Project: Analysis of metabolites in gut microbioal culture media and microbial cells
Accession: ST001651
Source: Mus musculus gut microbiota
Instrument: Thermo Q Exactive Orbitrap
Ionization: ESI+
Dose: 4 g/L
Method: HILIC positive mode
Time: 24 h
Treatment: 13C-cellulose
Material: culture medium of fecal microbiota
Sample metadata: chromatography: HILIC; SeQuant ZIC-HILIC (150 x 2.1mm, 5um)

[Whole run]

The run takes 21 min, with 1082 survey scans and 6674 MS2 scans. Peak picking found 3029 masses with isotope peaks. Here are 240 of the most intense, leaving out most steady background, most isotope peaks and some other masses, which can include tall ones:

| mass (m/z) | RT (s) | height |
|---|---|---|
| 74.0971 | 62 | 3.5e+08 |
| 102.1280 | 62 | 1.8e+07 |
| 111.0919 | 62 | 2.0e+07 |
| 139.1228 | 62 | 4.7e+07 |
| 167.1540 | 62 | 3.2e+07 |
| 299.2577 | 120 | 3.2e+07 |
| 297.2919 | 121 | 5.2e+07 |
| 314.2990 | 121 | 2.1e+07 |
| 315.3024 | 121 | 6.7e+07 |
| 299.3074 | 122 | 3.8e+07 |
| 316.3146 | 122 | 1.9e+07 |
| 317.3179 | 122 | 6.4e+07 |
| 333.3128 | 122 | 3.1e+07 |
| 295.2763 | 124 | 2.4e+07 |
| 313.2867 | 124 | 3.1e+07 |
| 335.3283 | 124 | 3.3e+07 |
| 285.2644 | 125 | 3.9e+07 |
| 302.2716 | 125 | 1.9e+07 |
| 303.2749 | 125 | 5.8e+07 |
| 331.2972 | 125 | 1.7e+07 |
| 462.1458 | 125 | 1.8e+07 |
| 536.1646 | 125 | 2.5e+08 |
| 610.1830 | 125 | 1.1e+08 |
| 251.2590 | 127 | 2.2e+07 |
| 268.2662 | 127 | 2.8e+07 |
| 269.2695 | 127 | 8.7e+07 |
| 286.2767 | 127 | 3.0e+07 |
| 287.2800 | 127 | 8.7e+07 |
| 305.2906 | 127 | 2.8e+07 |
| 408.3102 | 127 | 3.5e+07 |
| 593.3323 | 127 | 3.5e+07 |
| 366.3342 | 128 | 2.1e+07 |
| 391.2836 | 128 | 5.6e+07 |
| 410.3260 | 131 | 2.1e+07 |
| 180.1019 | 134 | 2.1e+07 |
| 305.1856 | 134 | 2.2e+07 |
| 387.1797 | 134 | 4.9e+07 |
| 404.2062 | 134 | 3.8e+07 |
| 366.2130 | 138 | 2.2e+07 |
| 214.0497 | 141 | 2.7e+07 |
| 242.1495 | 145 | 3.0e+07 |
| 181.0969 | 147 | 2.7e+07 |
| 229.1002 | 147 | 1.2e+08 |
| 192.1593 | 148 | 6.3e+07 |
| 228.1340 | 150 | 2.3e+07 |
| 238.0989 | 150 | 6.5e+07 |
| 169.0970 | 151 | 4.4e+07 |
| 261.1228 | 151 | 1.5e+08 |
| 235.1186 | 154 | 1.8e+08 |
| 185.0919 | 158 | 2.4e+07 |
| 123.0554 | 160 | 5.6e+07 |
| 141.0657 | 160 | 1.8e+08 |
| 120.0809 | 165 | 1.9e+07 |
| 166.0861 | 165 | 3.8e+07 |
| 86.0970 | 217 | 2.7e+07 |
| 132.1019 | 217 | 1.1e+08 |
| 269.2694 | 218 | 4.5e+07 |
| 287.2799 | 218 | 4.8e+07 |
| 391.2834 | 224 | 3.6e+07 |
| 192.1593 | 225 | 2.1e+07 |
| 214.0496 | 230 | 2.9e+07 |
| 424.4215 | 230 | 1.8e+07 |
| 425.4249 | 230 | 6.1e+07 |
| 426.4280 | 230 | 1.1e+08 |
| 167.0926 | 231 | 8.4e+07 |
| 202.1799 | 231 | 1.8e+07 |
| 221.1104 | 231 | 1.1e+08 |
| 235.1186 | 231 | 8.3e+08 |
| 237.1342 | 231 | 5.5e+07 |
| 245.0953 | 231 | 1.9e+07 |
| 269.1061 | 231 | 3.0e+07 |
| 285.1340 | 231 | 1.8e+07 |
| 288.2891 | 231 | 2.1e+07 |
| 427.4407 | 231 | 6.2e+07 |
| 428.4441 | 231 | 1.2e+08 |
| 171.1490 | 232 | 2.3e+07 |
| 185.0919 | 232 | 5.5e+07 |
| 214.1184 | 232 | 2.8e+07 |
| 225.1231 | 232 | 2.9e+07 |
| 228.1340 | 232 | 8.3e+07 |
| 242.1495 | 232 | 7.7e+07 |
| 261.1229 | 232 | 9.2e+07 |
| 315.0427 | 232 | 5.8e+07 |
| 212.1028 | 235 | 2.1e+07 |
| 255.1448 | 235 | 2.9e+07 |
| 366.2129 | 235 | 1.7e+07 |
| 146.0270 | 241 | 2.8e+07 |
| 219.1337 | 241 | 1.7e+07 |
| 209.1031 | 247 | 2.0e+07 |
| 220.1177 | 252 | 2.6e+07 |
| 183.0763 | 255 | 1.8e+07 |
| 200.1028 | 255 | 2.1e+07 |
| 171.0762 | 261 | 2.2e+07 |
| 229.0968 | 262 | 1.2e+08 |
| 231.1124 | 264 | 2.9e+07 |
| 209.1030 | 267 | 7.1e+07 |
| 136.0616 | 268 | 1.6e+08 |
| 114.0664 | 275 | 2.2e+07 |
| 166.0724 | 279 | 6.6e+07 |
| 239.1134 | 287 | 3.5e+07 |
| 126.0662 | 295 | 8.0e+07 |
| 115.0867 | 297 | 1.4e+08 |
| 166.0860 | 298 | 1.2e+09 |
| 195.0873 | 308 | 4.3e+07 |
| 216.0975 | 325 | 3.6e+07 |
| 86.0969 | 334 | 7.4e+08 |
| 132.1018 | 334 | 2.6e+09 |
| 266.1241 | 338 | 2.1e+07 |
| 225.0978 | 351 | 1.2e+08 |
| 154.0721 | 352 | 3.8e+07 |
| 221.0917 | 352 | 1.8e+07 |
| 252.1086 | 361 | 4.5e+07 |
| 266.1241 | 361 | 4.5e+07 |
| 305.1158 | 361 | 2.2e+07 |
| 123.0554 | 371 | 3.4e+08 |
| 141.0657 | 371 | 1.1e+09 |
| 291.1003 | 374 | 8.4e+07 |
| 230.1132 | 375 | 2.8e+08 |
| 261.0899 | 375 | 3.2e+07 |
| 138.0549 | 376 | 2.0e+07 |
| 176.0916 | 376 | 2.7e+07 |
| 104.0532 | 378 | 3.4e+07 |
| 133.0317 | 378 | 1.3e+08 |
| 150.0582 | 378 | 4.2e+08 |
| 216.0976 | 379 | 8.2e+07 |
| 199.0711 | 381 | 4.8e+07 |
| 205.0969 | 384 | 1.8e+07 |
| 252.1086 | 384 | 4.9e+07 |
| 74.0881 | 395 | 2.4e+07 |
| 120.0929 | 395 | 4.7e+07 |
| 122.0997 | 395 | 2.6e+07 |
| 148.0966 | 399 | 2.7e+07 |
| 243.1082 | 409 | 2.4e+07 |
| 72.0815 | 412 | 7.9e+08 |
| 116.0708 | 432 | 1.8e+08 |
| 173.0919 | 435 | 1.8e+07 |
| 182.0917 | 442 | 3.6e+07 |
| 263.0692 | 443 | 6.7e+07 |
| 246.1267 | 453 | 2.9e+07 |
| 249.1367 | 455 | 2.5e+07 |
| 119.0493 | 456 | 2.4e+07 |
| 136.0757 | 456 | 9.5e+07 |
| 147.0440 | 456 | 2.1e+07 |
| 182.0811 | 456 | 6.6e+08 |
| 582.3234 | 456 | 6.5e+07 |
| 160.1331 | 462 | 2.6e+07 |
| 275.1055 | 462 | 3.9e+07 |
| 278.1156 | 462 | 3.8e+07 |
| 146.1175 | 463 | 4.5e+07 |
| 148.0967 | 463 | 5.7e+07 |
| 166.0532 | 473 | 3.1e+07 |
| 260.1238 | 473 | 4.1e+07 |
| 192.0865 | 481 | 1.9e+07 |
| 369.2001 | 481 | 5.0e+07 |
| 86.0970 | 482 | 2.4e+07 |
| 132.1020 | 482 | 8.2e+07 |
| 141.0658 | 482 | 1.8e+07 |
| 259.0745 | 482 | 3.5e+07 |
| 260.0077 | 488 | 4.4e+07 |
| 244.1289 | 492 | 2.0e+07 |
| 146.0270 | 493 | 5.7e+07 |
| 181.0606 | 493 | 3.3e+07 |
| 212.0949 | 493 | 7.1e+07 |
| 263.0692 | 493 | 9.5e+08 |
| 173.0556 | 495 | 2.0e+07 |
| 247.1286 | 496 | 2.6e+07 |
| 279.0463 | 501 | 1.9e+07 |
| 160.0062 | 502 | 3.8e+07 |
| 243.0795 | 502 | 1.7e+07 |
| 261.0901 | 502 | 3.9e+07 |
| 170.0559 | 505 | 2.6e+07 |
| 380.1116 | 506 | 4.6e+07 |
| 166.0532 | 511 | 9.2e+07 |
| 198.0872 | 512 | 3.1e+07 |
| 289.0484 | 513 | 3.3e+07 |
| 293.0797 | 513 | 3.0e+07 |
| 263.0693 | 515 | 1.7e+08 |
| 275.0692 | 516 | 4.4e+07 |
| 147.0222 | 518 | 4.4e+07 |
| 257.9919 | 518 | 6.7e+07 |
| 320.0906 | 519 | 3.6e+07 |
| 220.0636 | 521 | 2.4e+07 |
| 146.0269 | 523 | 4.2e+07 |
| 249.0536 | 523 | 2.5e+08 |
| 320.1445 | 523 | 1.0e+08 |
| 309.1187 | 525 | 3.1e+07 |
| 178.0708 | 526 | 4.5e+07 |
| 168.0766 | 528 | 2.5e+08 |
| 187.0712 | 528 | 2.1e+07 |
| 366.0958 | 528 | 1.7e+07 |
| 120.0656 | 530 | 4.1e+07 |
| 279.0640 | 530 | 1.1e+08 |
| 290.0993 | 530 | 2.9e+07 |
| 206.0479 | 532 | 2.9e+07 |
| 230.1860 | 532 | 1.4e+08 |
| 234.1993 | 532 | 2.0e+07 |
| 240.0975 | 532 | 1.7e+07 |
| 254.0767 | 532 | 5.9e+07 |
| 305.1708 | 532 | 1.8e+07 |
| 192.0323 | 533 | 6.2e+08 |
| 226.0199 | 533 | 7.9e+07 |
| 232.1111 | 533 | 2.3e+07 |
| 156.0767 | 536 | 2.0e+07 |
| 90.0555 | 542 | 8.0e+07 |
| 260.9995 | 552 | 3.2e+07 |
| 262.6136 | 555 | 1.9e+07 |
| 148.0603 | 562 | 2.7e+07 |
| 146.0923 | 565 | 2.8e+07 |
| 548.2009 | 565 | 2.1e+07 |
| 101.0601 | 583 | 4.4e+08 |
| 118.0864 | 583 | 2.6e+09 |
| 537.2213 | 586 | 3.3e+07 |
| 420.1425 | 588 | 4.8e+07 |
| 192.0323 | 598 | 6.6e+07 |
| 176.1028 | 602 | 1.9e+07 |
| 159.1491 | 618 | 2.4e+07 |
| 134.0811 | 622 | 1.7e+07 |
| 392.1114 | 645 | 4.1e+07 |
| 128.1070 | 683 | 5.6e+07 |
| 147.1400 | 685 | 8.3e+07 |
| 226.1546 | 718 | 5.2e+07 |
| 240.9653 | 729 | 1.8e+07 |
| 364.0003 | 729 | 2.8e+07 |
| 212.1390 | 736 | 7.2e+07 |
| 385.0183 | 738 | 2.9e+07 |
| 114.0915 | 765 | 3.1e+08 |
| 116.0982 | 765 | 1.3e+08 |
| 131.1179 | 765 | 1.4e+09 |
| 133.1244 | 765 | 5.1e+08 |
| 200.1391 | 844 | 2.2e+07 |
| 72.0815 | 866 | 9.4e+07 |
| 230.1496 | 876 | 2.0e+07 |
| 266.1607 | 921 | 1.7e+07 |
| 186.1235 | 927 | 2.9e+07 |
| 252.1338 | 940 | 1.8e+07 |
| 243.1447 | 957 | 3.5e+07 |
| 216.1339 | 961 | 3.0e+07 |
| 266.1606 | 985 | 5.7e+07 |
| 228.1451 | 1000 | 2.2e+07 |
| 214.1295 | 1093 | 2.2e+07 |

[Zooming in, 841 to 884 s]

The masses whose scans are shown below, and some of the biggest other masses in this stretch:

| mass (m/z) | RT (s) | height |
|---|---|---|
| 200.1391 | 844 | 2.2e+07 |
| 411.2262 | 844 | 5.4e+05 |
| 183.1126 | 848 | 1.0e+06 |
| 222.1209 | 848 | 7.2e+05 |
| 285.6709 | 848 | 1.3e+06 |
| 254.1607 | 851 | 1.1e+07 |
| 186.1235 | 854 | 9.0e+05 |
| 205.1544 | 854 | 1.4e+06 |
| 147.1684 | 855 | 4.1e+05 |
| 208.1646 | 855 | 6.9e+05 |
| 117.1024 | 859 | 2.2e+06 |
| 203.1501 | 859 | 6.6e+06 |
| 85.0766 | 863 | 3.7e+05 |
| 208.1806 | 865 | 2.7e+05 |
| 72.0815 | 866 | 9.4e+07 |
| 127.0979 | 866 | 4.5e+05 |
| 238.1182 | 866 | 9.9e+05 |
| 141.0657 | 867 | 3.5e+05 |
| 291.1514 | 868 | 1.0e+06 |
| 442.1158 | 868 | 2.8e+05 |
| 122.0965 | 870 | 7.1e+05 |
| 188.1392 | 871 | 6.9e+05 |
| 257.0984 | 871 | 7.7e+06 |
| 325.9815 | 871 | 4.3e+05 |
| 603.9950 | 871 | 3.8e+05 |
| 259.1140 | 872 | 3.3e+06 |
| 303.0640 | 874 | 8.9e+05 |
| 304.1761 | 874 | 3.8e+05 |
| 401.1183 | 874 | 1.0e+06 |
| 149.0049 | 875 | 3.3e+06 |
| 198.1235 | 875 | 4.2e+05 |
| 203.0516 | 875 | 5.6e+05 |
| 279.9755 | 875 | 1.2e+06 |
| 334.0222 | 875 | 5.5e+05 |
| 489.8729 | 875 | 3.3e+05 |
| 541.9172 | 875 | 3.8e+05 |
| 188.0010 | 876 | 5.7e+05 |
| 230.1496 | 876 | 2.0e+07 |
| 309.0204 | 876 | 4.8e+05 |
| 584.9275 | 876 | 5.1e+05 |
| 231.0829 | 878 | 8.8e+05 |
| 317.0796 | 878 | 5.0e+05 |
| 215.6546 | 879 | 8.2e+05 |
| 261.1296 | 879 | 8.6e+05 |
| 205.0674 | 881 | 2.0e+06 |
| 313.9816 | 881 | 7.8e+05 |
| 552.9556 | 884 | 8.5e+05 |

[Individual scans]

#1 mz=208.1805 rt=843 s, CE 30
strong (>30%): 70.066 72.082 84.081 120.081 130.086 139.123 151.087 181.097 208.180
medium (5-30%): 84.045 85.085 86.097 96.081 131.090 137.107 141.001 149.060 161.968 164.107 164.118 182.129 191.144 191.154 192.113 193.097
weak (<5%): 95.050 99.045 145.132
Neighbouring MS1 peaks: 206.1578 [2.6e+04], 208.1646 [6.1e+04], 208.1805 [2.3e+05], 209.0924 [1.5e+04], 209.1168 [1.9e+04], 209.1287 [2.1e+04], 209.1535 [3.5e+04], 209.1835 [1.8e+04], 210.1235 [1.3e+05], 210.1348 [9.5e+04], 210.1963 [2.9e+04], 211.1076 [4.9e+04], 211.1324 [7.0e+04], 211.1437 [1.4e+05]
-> Tentative composition C12H22N3+. This spectrum alone may not be enough to confirm it.
Fragment ions: 70.066 C4H8N+; 72.082 C4H10N+; 84.081 C5H10N+; 86.097 C5H12N+; 96.081 C6H10N+; 120.081 C8H10N+ loss of C4H12N2; 137.107 C8H13N2+ loss of C4H9N; 139.123 C8H15N2+ loss of C4H7N; 164.118 C9H14N3+ loss of C3H8; 191.154 C12H19N2+ loss of NH3; 208.180 precursor

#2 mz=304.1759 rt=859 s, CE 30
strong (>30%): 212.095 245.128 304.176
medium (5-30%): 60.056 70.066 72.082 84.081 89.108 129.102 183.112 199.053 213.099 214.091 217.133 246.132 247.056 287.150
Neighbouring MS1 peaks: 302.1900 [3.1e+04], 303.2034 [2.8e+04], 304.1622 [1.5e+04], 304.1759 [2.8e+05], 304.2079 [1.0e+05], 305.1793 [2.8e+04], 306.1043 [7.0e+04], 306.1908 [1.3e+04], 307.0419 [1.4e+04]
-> Mass differences fit NH3 to 287.150. Low-mass fragments fit 89.108 C4H13N2+, 84.081 C5H10N+, 72.082 C4H10N+, 70.066 C4H8N+. Formula candidates: C15H22N5O2+, score 0.13.

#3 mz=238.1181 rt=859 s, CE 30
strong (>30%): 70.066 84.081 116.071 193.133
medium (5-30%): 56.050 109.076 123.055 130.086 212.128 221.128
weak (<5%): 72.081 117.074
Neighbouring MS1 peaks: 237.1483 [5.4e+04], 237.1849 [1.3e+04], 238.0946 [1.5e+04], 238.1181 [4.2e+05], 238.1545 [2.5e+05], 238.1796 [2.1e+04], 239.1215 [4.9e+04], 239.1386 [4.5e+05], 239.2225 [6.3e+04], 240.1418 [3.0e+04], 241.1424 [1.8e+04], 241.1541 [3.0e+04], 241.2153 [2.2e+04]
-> Low-mass fragments fit 116.071 C5H10NO2+, 109.076 C6H9N2+, 84.081 C5H10N+, 70.066 C4H8N+, 56.050 C3H6N+. Commonly read as 84.081 (lysine or pipecolate immonium), 70.066 (proline immonium), though other structures fit.

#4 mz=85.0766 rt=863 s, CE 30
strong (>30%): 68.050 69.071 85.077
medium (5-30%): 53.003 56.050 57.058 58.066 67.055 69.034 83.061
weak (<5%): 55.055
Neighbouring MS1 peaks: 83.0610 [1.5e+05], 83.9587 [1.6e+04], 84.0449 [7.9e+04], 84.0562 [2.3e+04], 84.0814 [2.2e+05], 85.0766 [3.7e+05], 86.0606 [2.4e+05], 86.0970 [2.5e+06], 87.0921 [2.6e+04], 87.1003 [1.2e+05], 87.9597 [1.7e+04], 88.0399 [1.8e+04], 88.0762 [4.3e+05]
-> Tentative composition C4H9N2+.
Fragment ions: 56.050 C3H6N+ loss of CH3N; 58.066 C3H8N+ loss of HCN; 68.050 C4H6N+ loss of NH3; 85.077 precursor

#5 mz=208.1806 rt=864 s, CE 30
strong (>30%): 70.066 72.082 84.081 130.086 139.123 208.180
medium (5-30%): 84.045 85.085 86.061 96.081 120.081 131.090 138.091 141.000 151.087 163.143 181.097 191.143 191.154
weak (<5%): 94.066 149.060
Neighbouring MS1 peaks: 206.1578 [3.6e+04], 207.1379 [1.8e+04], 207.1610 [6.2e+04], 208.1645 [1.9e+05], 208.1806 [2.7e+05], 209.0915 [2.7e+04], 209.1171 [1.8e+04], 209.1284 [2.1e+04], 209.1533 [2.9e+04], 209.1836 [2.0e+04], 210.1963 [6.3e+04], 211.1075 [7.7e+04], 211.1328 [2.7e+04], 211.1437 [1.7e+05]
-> Tentative composition C12H22N3+. This spectrum alone may not be enough to confirm it.
Fragment ions: 70.066 C4H8N+; 72.082 C4H10N+; 84.081 C5H10N+; 94.066 C6H8N+; 96.081 C6H10N+; 120.081 C8H10N+ loss of C4H12N2; 139.123 C8H15N2+ loss of C4H7N; 191.154 C12H19N2+ loss of NH3; 208.180 precursor

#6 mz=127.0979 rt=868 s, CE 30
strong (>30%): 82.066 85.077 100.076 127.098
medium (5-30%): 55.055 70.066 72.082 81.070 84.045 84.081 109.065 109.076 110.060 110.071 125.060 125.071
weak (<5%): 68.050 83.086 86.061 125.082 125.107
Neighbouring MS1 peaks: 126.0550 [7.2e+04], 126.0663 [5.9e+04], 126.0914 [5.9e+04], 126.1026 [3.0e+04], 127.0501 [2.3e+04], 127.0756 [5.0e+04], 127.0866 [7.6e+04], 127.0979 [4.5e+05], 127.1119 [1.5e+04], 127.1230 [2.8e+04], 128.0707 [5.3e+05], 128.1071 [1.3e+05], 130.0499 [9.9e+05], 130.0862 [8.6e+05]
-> The ion is C5H11N4+.

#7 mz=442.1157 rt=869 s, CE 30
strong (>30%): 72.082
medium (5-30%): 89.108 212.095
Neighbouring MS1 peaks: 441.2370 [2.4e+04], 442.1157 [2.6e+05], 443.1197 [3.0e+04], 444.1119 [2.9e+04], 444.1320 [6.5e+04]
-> Low-mass fragments fit 89.108 C4H13N2+, 72.082 C4H10N+.

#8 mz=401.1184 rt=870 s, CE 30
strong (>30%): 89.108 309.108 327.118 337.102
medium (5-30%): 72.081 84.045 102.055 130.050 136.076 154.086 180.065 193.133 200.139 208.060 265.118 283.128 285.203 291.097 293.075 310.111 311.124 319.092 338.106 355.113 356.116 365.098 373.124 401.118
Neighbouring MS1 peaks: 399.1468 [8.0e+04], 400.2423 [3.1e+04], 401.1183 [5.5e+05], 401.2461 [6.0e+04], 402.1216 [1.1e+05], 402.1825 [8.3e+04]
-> Mass differences fit CO to 373.124, CH2O2 to 355.113, CH2O2 + H2O to 337.102, C2H2O3 to 327.118. Formula candidates: C16H21N2O10+, score 0.83; C14H22N2NaO10+, score 0.09. The first would be C16H20N2O10 as [M+H]+. Under C16H21N2O10+: fragment formulas: 373.124 C15H21N2O9+, 365.098 C16H17N2O8+, 355.113 C15H19N2O8+, 337.102 C15H17N2O7+, 327.118 C14H19N2O7+, 319.092 C15H15N2O6+, 311.124 C14H19N2O6+, 309.108 C14H17N2O6+, 291.097 C14H15N2O5+, 283.128 C13H19N2O5+, 265.118 C13H17N2O4+, 208.060 C10H10NO4+, 193.133 C11H17N2O+, 180.065 C9H10NO3+, 154.086 C8H12NO2+, 136.076 C8H10NO+, 130.050 C5H8NO3+, 102.055 C4H8NO2+, 89.108 C4H13N2+, 84.045 C4H6NO+, 72.081 C4H10N+.

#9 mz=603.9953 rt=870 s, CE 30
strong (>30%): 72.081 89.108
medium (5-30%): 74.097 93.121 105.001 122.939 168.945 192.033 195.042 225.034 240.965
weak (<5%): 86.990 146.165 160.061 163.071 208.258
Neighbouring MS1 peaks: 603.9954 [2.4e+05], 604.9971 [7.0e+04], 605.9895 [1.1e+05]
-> Low-mass fragments fit 89.108 C4H13N2+, 74.097 C4H12N+, 72.081 C4H10N+.

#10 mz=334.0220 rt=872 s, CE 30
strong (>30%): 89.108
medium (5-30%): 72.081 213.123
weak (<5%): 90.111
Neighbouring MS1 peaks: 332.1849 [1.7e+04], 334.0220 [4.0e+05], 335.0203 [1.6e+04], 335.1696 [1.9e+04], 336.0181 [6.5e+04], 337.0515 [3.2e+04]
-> Low-mass fragments fit 89.108 C4H13N2+, 72.081 C4H10N+.

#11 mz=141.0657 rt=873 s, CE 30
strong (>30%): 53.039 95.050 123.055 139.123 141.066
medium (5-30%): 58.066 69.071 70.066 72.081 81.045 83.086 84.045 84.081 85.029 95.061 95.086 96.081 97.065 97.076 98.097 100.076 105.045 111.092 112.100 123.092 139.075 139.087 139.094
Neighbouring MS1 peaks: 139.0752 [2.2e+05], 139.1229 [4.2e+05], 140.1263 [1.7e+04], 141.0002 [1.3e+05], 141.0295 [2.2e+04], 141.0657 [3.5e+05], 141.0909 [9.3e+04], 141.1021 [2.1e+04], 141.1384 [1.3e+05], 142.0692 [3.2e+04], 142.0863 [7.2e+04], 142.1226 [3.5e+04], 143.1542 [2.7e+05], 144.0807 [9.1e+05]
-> Ion C6H9N2O2+, likely [M+H]+ of C6H8N2O2; structure open. The spectrum may be mixed.

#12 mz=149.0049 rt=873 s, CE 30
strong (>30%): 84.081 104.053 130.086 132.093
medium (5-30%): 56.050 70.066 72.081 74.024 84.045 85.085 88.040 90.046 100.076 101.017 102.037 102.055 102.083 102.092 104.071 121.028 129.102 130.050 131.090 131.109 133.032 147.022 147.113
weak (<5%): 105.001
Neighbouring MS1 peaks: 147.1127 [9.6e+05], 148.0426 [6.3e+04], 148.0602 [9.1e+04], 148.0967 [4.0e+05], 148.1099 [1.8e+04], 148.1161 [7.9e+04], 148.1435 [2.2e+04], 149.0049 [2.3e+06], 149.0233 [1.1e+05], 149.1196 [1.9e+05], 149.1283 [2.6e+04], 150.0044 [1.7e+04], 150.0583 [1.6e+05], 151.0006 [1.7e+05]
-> No confident match or formula.

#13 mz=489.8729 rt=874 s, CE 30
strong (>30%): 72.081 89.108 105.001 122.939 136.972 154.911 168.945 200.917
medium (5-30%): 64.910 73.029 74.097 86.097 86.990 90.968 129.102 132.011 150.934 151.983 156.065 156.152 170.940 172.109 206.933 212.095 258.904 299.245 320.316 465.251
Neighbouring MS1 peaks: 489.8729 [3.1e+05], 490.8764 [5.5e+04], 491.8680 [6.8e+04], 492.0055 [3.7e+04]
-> Reads as inorganic or metal-containing ion.

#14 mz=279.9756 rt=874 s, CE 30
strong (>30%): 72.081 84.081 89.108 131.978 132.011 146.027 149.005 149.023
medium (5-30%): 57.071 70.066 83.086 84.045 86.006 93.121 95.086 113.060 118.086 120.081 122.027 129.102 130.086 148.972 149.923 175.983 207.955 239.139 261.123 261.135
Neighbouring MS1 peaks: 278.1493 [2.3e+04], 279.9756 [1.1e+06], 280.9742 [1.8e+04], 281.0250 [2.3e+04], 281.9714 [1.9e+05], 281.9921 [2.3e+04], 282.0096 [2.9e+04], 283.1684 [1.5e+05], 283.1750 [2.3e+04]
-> Low-mass fragments fit 72.081 C4H10N+, 70.066 C4H8N+, 57.071 C4H9+.

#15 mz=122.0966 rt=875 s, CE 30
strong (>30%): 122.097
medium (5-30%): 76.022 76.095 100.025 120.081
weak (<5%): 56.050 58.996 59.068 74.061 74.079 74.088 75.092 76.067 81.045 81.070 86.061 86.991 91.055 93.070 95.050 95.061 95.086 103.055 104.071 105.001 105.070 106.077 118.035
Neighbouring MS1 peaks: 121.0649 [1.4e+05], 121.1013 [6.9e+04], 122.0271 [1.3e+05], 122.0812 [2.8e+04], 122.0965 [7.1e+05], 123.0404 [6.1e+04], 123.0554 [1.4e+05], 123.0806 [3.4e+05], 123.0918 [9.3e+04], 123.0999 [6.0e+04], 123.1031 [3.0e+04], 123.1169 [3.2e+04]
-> Tentative composition C8H12N+. Another ion of the same compound would help confirm this.

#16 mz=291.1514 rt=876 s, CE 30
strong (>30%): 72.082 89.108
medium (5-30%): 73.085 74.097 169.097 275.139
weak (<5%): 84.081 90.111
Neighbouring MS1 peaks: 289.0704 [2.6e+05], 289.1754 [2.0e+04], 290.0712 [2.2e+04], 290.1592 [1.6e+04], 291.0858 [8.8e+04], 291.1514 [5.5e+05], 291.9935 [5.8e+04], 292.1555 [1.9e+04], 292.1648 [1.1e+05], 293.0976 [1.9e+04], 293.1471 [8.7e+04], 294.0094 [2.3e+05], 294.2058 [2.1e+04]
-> Low-mass fragments fit 89.108 C4H13N2+, 74.097 C4H12N+, 72.082 C4H10N+. Formula candidates: C16H23N2OS+, score 0.13.

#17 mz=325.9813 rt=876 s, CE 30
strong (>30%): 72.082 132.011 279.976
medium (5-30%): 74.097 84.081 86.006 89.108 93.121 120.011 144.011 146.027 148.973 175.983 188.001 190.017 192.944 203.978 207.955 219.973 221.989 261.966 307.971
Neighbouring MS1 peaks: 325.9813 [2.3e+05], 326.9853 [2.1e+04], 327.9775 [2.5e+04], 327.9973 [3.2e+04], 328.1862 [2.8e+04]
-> Mass differences fit CH2O2 to 279.976. Low-mass fragments fit 89.108 C4H13N2+, 84.081 C5H10N+, 74.097 C4H12N+, 72.082 C4H10N+.

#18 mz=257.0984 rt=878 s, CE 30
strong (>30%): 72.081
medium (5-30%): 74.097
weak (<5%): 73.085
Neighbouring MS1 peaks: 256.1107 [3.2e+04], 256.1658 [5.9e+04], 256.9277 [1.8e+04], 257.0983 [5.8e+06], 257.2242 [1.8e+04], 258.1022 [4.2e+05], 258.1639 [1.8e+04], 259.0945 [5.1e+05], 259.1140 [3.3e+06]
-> Formula candidates: C7H17N2O8+, score 0.45.

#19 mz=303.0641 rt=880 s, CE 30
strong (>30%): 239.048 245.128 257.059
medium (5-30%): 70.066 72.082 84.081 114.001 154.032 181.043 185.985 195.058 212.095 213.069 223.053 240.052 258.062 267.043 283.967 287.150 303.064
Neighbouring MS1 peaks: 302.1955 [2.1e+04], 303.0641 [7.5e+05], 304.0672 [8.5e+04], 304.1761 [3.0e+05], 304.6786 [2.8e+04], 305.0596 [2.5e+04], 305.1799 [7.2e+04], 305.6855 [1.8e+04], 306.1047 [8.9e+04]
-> Ion C11H15N2O6S+, likely [M+H]+ of C11H14N2O6S; structure open.
Fragment ions: 70.066 C4H8N+; 72.082 C4H10N+; 84.081 C5H10N+; 114.001 C4H4NOS+; 154.032 C7H8NOS+; 181.043 C8H9N2OS+; 185.985 C6H4NO4S+; 195.058 C9H11N2OS+; 213.069 C9H13N2O2S+ loss of C2H2O4; 223.053 C10H11N2O2S+ loss of CH4O4; 239.048 C10H11N2O3S+ loss of CH2O2 + H2O; 257.059 C10H13N2O4S+ loss of CH2O2; 267.043 C11H11N2O4S+ loss of 2 H2O; 303.064 precursor

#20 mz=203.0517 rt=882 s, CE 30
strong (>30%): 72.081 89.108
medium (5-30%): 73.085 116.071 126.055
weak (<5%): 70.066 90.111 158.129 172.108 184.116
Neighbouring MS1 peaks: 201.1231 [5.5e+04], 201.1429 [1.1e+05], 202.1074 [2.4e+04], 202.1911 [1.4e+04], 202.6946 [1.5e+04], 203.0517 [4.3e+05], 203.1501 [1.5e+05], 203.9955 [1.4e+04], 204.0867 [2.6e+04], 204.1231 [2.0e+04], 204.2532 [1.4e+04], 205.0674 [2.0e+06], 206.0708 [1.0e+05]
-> No confident match or formula.

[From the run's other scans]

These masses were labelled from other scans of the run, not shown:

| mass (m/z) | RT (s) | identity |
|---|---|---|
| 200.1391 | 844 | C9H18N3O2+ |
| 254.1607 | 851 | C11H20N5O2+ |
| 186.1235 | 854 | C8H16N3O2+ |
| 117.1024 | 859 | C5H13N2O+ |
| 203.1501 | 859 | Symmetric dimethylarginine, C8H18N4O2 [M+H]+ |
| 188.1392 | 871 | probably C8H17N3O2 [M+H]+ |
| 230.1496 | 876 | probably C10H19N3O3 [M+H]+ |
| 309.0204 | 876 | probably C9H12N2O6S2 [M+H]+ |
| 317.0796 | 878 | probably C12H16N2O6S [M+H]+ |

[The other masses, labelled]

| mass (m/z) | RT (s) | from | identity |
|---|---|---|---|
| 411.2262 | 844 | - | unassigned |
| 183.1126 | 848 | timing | probably [M+H-NH3]+ of the molecule that gives 200.1391 (C9H17N3O2) |
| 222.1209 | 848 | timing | probably [M+Na]+ of the molecule that gives 200.1391 (C9H17N3O2) |
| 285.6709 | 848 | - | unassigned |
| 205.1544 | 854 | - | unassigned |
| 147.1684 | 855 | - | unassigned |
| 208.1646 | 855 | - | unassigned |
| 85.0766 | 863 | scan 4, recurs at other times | tentatively C4H9N2+ (perhaps background, or a peak's tail) |
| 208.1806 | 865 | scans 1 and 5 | tentatively C12H22N3+ |
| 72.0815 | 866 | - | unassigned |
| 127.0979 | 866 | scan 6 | probably C5H11N4+ |
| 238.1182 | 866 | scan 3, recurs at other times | unassigned (perhaps background, or a peak's tail) |
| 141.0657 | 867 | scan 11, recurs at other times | probably C6H8N2O2 [M+H]+ (the spectrum may be mixed) (perhaps background, or a peak's tail) |
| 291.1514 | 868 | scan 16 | unassigned |
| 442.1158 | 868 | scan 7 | unassigned |
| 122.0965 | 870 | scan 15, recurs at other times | tentatively C8H12N+ (perhaps background, or a peak's tail) |
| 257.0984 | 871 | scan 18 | unassigned |
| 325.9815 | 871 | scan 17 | unassigned |
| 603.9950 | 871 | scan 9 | unassigned |
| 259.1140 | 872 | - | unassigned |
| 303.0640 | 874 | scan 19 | probably C11H14N2O6S [M+H]+ |
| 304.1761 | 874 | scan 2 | unassigned |
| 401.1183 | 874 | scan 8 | unassigned |
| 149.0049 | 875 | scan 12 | unassigned |
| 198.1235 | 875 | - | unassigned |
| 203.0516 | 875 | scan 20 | unassigned |
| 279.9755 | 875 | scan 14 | unassigned |
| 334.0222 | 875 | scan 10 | unassigned |
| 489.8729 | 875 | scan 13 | probably an inorganic or metal-containing ion |
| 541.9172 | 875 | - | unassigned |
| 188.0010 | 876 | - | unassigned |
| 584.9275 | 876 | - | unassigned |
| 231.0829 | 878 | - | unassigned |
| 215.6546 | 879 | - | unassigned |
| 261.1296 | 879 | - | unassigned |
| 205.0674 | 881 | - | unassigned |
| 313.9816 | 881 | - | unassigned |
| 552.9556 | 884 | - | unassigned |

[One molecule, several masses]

- At 844 s, 3 masses probably come from one molecule, C9H17N3O2: 200.1391 [M+H]+, 222.1209 [M+Na]+ and 183.1126 [M+H-NH3]+.